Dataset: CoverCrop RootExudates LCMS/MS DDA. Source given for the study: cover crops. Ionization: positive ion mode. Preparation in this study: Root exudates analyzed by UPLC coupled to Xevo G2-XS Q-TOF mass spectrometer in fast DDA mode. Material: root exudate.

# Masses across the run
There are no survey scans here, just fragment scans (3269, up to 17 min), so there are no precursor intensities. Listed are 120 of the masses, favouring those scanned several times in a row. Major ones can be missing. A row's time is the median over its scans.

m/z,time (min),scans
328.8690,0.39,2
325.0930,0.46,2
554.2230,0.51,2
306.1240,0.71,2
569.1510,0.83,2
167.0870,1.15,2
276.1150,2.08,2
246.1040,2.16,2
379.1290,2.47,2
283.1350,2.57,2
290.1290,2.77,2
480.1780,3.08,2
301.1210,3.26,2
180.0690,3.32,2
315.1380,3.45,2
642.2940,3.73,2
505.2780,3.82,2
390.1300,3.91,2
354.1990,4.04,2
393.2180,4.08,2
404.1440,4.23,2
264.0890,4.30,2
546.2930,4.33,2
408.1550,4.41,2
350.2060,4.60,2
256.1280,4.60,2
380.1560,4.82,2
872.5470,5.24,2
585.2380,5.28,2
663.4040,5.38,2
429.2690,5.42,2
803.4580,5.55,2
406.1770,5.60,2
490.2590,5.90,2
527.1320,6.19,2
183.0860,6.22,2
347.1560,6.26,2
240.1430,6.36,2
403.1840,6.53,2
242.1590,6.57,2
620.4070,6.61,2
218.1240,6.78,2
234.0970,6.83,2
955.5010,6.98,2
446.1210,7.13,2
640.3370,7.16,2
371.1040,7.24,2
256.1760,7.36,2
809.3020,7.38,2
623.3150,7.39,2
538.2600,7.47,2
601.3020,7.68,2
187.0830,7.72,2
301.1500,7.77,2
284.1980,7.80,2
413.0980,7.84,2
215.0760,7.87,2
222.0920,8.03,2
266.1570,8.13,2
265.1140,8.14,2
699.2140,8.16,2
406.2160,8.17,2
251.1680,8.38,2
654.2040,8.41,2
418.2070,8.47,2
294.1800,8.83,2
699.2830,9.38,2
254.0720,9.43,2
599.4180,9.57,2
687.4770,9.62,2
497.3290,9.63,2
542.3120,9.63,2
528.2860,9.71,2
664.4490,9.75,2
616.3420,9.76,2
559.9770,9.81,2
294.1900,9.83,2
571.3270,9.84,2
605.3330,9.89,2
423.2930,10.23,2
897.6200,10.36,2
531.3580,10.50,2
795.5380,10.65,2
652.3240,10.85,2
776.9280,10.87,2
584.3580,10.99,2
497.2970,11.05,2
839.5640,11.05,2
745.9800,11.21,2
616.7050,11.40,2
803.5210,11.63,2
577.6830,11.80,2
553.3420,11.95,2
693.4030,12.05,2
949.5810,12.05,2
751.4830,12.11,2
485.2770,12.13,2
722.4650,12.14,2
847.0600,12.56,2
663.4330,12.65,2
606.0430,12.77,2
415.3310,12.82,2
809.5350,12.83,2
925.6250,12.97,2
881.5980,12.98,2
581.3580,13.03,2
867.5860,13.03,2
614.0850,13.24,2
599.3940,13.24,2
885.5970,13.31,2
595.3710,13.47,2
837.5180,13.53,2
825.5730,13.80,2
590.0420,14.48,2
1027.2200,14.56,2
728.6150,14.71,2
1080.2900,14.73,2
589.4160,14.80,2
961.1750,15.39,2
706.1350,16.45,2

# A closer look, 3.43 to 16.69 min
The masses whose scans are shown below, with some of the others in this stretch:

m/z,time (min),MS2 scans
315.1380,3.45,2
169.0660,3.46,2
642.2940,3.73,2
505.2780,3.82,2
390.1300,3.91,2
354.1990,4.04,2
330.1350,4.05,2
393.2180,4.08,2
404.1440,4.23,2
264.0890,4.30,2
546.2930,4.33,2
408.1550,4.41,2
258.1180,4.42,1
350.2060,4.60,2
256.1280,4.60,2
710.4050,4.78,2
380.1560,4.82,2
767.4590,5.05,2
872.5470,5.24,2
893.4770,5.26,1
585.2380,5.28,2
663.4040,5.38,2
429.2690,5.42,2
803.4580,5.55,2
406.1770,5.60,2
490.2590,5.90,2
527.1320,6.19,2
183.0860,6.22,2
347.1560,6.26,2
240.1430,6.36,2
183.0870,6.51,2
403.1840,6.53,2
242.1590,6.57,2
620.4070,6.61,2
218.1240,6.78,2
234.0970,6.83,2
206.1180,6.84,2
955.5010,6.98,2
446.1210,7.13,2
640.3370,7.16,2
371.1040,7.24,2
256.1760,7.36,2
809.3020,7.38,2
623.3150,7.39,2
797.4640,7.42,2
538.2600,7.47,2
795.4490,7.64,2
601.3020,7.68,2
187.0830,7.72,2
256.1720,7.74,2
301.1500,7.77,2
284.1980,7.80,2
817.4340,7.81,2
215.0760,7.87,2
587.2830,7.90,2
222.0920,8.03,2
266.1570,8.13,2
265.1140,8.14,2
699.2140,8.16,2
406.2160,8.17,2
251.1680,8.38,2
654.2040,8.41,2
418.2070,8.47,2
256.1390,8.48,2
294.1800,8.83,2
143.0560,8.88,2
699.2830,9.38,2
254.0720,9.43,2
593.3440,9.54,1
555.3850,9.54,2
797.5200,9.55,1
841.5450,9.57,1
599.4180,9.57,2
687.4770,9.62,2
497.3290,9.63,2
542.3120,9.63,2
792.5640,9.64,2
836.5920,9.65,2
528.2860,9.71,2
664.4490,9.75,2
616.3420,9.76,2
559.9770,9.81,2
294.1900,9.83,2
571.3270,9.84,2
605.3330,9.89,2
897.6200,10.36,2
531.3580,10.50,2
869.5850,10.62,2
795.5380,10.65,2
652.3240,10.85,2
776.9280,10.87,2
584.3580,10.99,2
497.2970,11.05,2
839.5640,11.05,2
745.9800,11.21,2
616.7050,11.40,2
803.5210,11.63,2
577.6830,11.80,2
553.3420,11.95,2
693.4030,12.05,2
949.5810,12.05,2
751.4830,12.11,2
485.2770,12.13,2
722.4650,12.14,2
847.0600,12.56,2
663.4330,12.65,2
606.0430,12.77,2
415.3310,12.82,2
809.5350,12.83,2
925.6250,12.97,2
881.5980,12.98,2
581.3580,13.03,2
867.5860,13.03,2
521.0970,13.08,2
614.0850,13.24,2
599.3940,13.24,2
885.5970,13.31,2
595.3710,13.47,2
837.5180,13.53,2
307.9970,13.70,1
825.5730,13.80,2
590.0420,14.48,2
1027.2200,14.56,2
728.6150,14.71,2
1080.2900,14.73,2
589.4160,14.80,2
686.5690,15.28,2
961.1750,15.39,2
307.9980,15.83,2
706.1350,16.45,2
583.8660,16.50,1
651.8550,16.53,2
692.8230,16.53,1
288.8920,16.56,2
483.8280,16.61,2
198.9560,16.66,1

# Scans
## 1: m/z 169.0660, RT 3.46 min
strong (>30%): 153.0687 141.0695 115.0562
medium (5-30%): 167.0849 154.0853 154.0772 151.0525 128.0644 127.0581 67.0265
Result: Tentative composition C12H9O+.

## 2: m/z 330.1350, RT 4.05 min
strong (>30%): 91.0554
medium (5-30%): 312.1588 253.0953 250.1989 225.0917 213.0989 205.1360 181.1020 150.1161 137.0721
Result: Tentative composition C18H20NO5+.
Assigned peaks: 91.0554 C7H7+; 181.1020 C14H13+; 225.0917 C15H13O2+

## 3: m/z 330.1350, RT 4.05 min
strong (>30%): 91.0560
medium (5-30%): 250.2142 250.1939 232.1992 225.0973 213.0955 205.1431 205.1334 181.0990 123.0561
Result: Tentative composition C18H20NO5+. A better scan would help confirm this. Much of the strong signal is not assigned to this ion.

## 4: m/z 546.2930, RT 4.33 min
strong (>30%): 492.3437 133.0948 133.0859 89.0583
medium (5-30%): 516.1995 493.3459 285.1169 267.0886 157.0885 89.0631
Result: Tentative composition C27H40N5O7+. This spectrum alone may not be enough to confirm it.
Assigned peaks: 285.1169 C11H17N4O5+

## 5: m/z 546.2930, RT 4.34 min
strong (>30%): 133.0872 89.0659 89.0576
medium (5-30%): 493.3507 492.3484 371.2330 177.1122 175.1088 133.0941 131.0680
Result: Tentative composition C27H40N5O7+. This spectrum alone may not be enough to confirm it.
Assigned peaks: 175.1088 C7H15N2O3+; 371.2330 C22H31N2O3+

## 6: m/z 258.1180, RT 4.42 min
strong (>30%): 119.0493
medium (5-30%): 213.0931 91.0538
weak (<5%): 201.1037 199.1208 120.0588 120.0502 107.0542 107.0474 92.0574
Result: Tentative composition C12H20NO3S+.
Assigned peaks: 91.0538 C7H7+; 119.0493 C8H7O+; 213.0931 C11H17O2S+ (loss of CH3NO)

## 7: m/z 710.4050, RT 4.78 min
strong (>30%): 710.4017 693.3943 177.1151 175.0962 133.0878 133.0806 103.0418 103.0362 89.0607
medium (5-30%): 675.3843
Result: Tentative composition C33H56N7O10+. This spectrum alone may not be enough to confirm it.
Assigned peaks: 89.0607 C4H9O2+; 710.4017 C33H56N7O10+ precursor
Chance of each structure for C33H55N7O10 [M+H]+: CC(C)CC(NC(=O)C(NC(=O)C1CCCN1C(=O)C(N)CCC(=O)O)C(C)C)C(=O)NCC(=O)N1CCCC1C(=O)NC(C(=O)O)C(C)C 26%; not listed 74%

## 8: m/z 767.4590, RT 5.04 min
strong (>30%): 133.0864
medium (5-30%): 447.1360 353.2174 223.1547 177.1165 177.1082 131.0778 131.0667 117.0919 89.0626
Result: [M+H]+ of C34H70O18, probably HO-PEG17-OH, OCCOCCOCCOCCOCCOCCOCCOCCOCCOCCOCCOCCOCCOCCOCCOCCOCCO.
Assigned peaks: 117.0919 C6H13O2+; 133.0864 C6H13O3+; 223.1547 C10H23O5+; 353.2174 C16H33O8+
Chance of each structure for C34H70O18 [M+H]+: HO-PEG17-OH, OCCOCCOCCOCCOCCOCCOCCOCCOCCOCCOCCOCCOCCOCCOCCOCCOCCO 85%; not listed 15%

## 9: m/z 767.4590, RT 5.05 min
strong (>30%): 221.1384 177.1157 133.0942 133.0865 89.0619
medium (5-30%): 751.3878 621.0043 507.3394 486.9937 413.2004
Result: Likely HO-PEG17-OH, OCCOCCOCCOCCOCCOCCOCCOCCOCCOCCOCCOCCOCCOCCOCCOCCOCCO or a close isomer (C34H70O18, [M+H]+). Much of the strong signal is not assigned to this ion.

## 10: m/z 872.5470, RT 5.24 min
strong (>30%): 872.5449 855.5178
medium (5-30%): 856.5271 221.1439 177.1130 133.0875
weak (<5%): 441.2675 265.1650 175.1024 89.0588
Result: Tentative composition C38H82NO20+.
Assigned peaks: 89.0588 C4H9O2+; 177.1130 C8H17O4+; 265.1650 C12H25O6+; 855.5178 C38H79O20+ (loss of NH3); 872.5449 C38H82NO20+ precursor

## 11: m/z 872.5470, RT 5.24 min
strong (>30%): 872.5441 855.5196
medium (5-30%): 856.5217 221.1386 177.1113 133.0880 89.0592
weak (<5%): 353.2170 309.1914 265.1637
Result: Tentative composition C38H82NO20+.
Assigned peaks: 89.0592 C4H9O2+; 177.1113 C8H17O4+; 221.1386 C10H21O5+; 265.1637 C12H25O6+; 309.1914 C14H29O7+; 353.2170 C16H33O8+; 855.5196 C38H79O20+ (loss of NH3); 872.5441 C38H82NO20+ precursor

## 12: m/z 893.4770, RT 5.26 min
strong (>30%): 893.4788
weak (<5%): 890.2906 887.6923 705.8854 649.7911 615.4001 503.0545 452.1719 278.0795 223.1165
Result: Tentative composition C38H78KO20+. Another ion of the same compound would help confirm this.

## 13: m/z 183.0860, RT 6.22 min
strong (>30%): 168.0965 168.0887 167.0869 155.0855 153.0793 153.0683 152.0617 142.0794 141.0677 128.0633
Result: Tentative composition C6H15O6+. Much of the strong signal is not assigned to this ion.

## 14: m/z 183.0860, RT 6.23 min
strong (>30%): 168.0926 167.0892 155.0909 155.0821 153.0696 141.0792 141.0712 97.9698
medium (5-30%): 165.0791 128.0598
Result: Tentative composition C6H15O6+. Much of the strong signal is not assigned to this ion.

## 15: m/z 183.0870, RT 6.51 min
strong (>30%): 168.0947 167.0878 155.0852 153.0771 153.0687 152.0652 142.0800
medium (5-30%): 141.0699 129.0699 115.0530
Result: Tentative composition C6H15O6+. Much of the strong signal is not assigned to this ion.

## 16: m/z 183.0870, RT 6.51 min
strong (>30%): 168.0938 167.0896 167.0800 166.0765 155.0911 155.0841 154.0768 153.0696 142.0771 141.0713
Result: Tentative composition C6H15O6+. Much of the strong signal is not assigned to this ion.

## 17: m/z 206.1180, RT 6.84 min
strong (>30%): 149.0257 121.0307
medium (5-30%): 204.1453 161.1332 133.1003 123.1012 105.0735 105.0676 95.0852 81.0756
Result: Tentative composition C12H16NO2+. Much of the strong signal is not assigned to this ion.

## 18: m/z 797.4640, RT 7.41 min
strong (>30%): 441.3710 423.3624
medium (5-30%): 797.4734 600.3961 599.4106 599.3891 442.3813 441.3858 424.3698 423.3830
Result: Tentatively Soyasaponin III, CC1(C)CC(O)C2(C)CCC3(C)C(=CCC4C5(C)CCC(OC6OC(C(=O)O)C(O)C(O)C6OC6OC(CO)C(O)C(O)C6O)C(C)(CO)C5CCC43C)C2C1 or a related isomer (C42H68O14, [M+H]+).
Assigned peaks: 423.3624 C30H47O+; 423.3830 C27H51O3+; 441.3710 C30H49O2+; 599.3891 C36H55O7+; 797.4734 C42H69O14+ precursor
Chance of each structure for C42H68O14 [M+H]+: Soyasaponin III, CC1(C)CC(O)C2(C)CCC3(C)C(=CCC4C5(C)CCC(OC6OC(C(=O)O)C(O)C(O)C6OC6OC(CO)C(O)C(O)C6O)C(C)(CO)C5CCC43C)C2C1 38%; CC1(C)CC2C3=CCC4C5(C)CCC(OC6OC(C(=O)O)C(O)C(O)C6OC6OC(CO)C(O)C(O)C6O)C(C)(CO)C5CCC4(C)C3(C)CCC2(C)CC1O 13%; not listed 49%

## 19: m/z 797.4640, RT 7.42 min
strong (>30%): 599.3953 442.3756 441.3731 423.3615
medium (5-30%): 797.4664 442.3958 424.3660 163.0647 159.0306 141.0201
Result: Tentatively Soyasaponin III, CC1(C)CC(O)C2(C)CCC3(C)C(=CCC4C5(C)CCC(OC6OC(C(=O)O)C(O)C(O)C6OC6OC(CO)C(O)C(O)C6O)C(C)(CO)C5CCC43C)C2C1 or a related isomer (C42H68O14, [M+H]+).
Assigned peaks: 423.3615 C30H47O+; 441.3731 C30H49O2+; 797.4664 C42H69O14+ precursor
Chance of each structure for C42H68O14 [M+H]+: Soyasaponin III, CC1(C)CC(O)C2(C)CCC3(C)C(=CCC4C5(C)CCC(OC6OC(C(=O)O)C(O)C(O)C6OC6OC(CO)C(O)C(O)C6O)C(C)(CO)C5CCC43C)C2C1 38%; CC1(C)CC2C3=CCC4C5(C)CCC(OC6OC(C(=O)O)C(O)C(O)C6OC6OC(CO)C(O)C(O)C6O)C(C)(CO)C5CCC4(C)C3(C)CCC2(C)CC1O 13%; not listed 49%

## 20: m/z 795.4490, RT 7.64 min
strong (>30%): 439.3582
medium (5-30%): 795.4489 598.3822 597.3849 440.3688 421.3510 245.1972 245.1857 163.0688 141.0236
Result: Likely CC1(C)CC(=O)C2(C)CCC3(C)C(=CCC4C5(C)CCC(OC6OC(C(=O)O)C(O)C(O)C6OC6OC(CO)C(O)C(O)C6O)C(C)(CO)C5CCC43C)C2C1 or a close isomer (C42H66O14, [M+H]+).
Assigned peaks: 421.3510 C23H49O6+; 439.3582 C30H47O2+; 597.3849 C29H57O12+; 795.4489 C42H67O14+ precursor

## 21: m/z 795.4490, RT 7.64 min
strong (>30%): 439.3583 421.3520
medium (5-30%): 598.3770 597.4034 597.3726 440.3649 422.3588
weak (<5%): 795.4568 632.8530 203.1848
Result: Likely CC1(C)CC(=O)C2(C)CCC3(C)C(=CCC4C5(C)CCC(OC6OC(C(=O)O)C(O)C(O)C6OC6OC(CO)C(O)C(O)C6O)C(C)(CO)C5CCC43C)C2C1 or a close isomer (C42H66O14, [M+H]+).
Assigned peaks: 421.3520 C23H49O6+; 439.3583 C30H47O2+; 597.3726 C36H53O7+; 597.4034 C33H57O9+; 795.4568 C42H67O14+ precursor

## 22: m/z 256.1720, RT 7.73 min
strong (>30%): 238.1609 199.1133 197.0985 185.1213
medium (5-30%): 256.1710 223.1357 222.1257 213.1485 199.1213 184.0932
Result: Tentative composition C17H22NO+. A better scan would help confirm this.
Assigned peaks: 199.1133 C14H15O+ (loss of C3H7N); 222.1257 C16H16N+; 238.1609 C17H20N+ (loss of H2O); 256.1710 C17H22NO+ precursor

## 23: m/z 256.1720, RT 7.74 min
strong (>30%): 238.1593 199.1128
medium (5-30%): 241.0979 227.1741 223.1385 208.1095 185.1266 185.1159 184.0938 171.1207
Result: Tentative composition C17H22NO+. A better scan would help confirm this.
Assigned peaks: 199.1128 C14H15O+ (loss of C3H7N); 238.1593 C17H20N+ (loss of H2O)

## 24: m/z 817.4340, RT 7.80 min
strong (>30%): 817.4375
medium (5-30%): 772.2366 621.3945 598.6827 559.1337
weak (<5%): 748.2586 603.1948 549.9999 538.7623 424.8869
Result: Ion formula C42H66NaO14+; adduct and structure open. Another ion of the same compound would help confirm this.

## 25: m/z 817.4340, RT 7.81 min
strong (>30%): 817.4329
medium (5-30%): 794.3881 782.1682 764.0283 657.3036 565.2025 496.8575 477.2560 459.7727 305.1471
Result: Ion formula C42H66NaO14+; adduct and structure open. Another ion of the same compound would help confirm this.

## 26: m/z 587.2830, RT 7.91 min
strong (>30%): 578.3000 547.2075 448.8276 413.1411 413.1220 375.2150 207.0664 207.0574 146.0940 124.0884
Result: Tentative composition C30H44NaO10+.
Assigned peaks: 207.0664 C11H11O4+; 413.1220 C20H22NaO8+

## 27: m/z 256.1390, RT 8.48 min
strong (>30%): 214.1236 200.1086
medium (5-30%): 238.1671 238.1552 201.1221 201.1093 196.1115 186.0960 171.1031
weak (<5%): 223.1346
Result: Likely calcium adduct ion: CaC12H26NS+.

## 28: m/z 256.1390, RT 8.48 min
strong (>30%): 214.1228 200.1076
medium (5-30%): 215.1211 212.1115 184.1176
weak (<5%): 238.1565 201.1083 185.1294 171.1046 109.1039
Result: Likely calcium adduct ion: CaC12H26NS+.

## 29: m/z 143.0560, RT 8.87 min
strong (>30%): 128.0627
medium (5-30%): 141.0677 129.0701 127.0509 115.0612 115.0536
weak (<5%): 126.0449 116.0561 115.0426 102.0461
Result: Tentative composition C4H7N4O2+. A better scan would help confirm this. Much of the strong signal is not assigned to this ion.

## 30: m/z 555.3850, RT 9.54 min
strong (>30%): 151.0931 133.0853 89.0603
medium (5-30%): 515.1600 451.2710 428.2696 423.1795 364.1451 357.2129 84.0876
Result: Tentative composition C31H55O8+. A better scan would help confirm this.

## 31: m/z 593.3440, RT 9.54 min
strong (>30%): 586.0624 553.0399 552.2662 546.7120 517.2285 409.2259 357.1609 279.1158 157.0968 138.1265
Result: Tentative composition C31H54KO8+. Another ion of the same compound would help confirm this.

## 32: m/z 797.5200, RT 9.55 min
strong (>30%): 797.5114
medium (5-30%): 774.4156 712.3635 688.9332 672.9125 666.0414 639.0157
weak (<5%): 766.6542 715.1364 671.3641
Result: Tentative composition C38H78NaO15+. Another ion of the same compound would help confirm this.

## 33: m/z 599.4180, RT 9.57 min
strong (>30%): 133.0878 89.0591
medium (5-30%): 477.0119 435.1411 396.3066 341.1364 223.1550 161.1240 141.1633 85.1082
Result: Tentative composition C33H59O9+. Much of the strong signal is not assigned to this ion.

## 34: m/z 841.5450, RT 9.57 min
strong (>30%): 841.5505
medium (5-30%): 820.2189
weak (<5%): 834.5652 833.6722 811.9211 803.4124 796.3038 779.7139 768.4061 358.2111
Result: Tentative composition C40H82NaO16+. Another ion of the same compound would help confirm this.

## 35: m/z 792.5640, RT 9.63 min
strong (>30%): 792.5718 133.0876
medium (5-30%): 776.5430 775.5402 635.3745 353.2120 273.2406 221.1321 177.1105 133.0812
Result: Tentative composition C38H82NO15+. A better scan would help confirm this.
Assigned peaks: 177.1105 C8H17O4+; 221.1321 C17H17+; 273.2406 C16H33O3+; 353.2120 C23H29O3+; 775.5402 C38H79O15+ (loss of NH3); 776.5430 C37H78NO15+ (loss of CH4); 792.5718 C38H82NO15+ precursor

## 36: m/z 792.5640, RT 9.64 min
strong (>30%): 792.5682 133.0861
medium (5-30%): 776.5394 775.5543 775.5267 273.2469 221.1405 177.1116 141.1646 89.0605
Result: Tentative composition C38H82NO15+.
Assigned peaks: 89.0605 C4H9O2+; 133.0861 C6H13O3+; 141.1646 C10H21+; 177.1116 C8H17O4+; 776.5394 C37H78NO15+ (loss of CH4); 792.5682 C38H82NO15+ precursor

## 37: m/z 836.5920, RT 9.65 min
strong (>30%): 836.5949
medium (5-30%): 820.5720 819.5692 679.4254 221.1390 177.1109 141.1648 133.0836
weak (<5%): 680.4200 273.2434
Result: Tentatively CCCCCCCCCCOCCOCCOCCOCCOCCOCCOCCOCCOCCOCCOCCOCCOCCOCCOCCO or a related isomer (C40H82O16, [M+NH4]+). Class: Organooxygen compounds.
Assigned peaks: 141.1648 C10H21+; 177.1109 C8H17O4+; 221.1390 C10H21O5+; 273.2434 C16H33O3+; 819.5692 C40H83O16+ (loss of NH3); 836.5949 C40H86NO16+ precursor

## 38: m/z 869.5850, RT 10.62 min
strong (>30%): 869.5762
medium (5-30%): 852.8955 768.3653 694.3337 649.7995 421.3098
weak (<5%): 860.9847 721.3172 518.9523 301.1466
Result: Tentative composition C42H86NaO16+. Another ion of the same compound would help confirm this.

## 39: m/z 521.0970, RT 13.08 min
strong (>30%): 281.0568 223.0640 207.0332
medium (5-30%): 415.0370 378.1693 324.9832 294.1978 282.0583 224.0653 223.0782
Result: Reads as siloxane background ion.

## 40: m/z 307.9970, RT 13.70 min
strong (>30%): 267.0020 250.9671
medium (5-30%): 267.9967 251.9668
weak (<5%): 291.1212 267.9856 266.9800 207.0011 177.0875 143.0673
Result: Reads as siloxane background ion.

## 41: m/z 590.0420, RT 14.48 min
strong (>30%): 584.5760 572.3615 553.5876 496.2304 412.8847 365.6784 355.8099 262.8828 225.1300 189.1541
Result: Reads as inorganic or metal-containing ion.

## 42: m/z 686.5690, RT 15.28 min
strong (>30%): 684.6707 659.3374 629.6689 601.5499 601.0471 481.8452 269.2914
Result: Reads as inorganic or metal-containing ion.

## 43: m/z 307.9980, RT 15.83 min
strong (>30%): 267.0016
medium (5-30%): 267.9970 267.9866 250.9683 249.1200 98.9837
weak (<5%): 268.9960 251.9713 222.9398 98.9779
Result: Reads as siloxane background ion.

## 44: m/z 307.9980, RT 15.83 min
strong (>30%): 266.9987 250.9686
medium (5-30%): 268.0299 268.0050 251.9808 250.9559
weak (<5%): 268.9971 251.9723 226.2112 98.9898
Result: Reads as siloxane background ion.

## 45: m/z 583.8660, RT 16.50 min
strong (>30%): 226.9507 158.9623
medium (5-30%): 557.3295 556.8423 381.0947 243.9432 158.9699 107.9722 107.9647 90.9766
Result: Reads as inorganic or metal-containing ion.

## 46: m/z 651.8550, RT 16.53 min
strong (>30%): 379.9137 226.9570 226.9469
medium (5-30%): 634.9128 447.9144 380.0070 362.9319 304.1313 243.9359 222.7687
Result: Reads as inorganic or metal-containing ion.

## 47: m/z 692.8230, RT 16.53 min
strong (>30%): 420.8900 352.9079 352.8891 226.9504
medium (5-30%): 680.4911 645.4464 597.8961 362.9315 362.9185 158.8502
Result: Reads as inorganic or metal-containing ion.

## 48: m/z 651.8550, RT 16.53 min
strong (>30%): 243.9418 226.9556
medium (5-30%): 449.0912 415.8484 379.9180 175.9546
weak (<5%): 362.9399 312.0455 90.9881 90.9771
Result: Reads as inorganic or metal-containing ion.

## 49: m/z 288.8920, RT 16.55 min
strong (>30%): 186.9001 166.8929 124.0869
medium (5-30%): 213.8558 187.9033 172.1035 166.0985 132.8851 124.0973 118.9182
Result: Reads as inorganic or metal-containing ion.

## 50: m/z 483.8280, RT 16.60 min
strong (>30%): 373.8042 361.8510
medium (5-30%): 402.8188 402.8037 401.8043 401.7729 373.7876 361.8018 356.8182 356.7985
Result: Reads as inorganic or metal-containing ion.

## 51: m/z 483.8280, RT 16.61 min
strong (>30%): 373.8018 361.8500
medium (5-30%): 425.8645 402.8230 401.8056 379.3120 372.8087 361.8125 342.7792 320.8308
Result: Reads as inorganic or metal-containing ion.

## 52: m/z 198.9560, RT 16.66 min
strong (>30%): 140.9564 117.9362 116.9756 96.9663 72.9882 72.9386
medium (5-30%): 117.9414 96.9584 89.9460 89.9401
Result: Reads as inorganic or metal-containing ion.

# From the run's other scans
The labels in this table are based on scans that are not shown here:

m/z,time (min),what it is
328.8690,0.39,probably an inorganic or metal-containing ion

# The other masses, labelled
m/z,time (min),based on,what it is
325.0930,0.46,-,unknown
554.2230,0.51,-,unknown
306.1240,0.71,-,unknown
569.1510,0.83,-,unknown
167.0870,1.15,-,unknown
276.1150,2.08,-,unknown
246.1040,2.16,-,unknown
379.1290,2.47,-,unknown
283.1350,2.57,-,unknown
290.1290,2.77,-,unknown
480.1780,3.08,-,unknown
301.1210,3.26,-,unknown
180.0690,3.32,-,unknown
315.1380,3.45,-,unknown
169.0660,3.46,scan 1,tentatively C12H9O+
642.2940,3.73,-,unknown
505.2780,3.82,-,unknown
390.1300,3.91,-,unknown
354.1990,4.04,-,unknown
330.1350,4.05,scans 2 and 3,tentatively C18H20NO5+
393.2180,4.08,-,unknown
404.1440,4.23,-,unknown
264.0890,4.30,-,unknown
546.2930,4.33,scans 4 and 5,tentatively C27H40N5O7+
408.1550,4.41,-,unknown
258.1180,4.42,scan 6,tentatively C12H20NO3S+
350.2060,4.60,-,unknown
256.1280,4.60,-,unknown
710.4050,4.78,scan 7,tentatively C33H56N7O10+
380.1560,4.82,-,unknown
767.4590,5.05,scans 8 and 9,"likely HO-PEG17-OH, C34H70O18 [M+H]+, usually a lab contaminant"
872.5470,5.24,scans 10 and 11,tentatively C38H82NO20+
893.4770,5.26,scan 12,tentatively C38H78KO20+
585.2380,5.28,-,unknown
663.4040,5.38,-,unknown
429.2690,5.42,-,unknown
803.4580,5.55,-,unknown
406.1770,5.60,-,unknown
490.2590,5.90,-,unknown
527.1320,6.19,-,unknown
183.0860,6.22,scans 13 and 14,tentatively C6H15O6+ (the spectrum may be mixed)
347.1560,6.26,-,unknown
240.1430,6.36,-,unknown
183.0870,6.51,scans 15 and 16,tentatively C6H15O6+ (the spectrum may be mixed)
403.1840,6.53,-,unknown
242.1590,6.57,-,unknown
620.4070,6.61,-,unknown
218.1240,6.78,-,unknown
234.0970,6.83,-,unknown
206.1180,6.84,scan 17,tentatively C12H16NO2+ (the spectrum may be mixed)
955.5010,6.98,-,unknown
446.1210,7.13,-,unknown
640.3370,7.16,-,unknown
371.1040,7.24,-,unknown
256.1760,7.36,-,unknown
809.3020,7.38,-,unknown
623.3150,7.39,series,"probably an ethoxylated polymer, in a series 44.026 Da apart in neutral mass"
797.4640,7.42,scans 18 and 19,"tentatively Soyasaponin III or an isomer, C42H68O14 [M+H]+"
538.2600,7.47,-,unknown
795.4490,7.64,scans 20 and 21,"likely CC1(C)CC(=O)C2(C)CCC3(C)C(=CCC4C5(C)CCC(OC6OC(C(=O)O)C(O)C(O)C6OC6OC(CO)C(O)C(O)C6O)C(C)(CO)C5CCC43C)C2C1 or an isomer, C42H66O14 [M+H]+"
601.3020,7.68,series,"probably an ethoxylated polymer, in a series 44.026 Da apart in neutral mass"
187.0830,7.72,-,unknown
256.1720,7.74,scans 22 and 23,tentatively C17H22NO+
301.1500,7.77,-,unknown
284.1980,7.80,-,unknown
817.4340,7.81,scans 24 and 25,probably C42H66NaO14+
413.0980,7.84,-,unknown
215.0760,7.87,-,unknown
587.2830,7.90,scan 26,tentatively C30H44NaO10+
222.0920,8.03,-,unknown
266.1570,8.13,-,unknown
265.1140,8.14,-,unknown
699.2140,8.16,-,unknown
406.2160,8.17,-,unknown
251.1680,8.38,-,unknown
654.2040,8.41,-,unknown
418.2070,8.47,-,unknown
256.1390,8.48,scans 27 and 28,probably a calcium adduct ion
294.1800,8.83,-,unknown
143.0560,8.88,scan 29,tentatively C4H7N4O2+ (the spectrum may be mixed)
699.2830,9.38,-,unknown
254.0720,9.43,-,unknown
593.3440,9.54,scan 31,tentatively C31H54KO8+
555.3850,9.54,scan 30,tentatively C31H55O8+
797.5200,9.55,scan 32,tentatively C38H78NaO15+
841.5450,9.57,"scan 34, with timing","probably [M+Na]+ of the molecule that gives 836.5920 (C40H82O16), usually a lab contaminant"
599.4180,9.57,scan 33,tentatively C33H59O9+ (the spectrum may be mixed)
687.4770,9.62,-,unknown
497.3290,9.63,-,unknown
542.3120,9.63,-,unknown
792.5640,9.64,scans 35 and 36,tentatively C38H82NO15+
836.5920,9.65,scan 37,"tentatively CCCCCCCCCCOCCOCCOCCOCCOCCOCCOCCOCCOCCOCCOCCOCCOCCOCCOCCO or an isomer, C40H82O16 [M+NH4]+, usually a lab contaminant"
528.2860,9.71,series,"probably an ethoxylated polymer, in a series 44.026 Da apart in neutral mass"
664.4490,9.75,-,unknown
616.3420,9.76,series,"probably an ethoxylated polymer, in a series 44.026 Da apart in neutral mass"
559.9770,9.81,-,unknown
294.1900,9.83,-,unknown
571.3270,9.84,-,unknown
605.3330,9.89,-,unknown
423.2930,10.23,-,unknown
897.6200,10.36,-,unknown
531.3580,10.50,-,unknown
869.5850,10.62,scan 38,tentatively C42H86NaO16+
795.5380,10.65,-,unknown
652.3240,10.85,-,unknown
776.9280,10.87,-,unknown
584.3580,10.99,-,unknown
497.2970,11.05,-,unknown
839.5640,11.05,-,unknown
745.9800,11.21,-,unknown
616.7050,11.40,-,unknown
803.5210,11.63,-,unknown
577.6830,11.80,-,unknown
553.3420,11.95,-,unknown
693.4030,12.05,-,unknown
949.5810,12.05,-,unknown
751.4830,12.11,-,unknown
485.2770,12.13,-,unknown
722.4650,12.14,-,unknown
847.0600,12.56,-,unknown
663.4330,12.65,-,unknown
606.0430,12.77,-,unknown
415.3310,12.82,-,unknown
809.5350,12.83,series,"probably an ethoxylated polymer, in a series 44.026 Da apart in neutral mass"
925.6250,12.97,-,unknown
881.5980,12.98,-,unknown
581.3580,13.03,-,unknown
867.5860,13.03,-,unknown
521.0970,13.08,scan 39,probably a siloxane background ion
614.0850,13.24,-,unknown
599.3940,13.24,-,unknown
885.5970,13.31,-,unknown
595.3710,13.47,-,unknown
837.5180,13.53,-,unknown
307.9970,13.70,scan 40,probably a siloxane background ion
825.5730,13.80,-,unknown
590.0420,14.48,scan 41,probably an inorganic or metal-containing ion
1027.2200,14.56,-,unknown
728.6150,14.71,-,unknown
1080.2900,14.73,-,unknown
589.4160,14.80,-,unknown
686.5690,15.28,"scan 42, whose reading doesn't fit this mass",unknown
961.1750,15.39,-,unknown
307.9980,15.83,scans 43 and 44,probably a siloxane background ion
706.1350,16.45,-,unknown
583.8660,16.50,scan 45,probably an inorganic or metal-containing ion
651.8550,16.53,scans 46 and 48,probably an inorganic or metal-containing ion
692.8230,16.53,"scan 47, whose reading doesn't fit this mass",unknown
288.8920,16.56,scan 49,probably an inorganic or metal-containing ion
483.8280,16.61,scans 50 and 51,probably an inorganic or metal-containing ion
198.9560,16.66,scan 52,probably an inorganic or metal-containing ion

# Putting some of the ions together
- At 9.65 min, 2 masses probably come from one molecule, tentatively CCCCCCCCCCOCCOCCOCCOCCOCCOCCOCCOCCOCCOCCOCCOCCOCCOCCOCCO or an isomer (C40H82O16), usually a lab contaminant: 836.5920 [M+NH4]+ and 841.5450 [M+Na]+.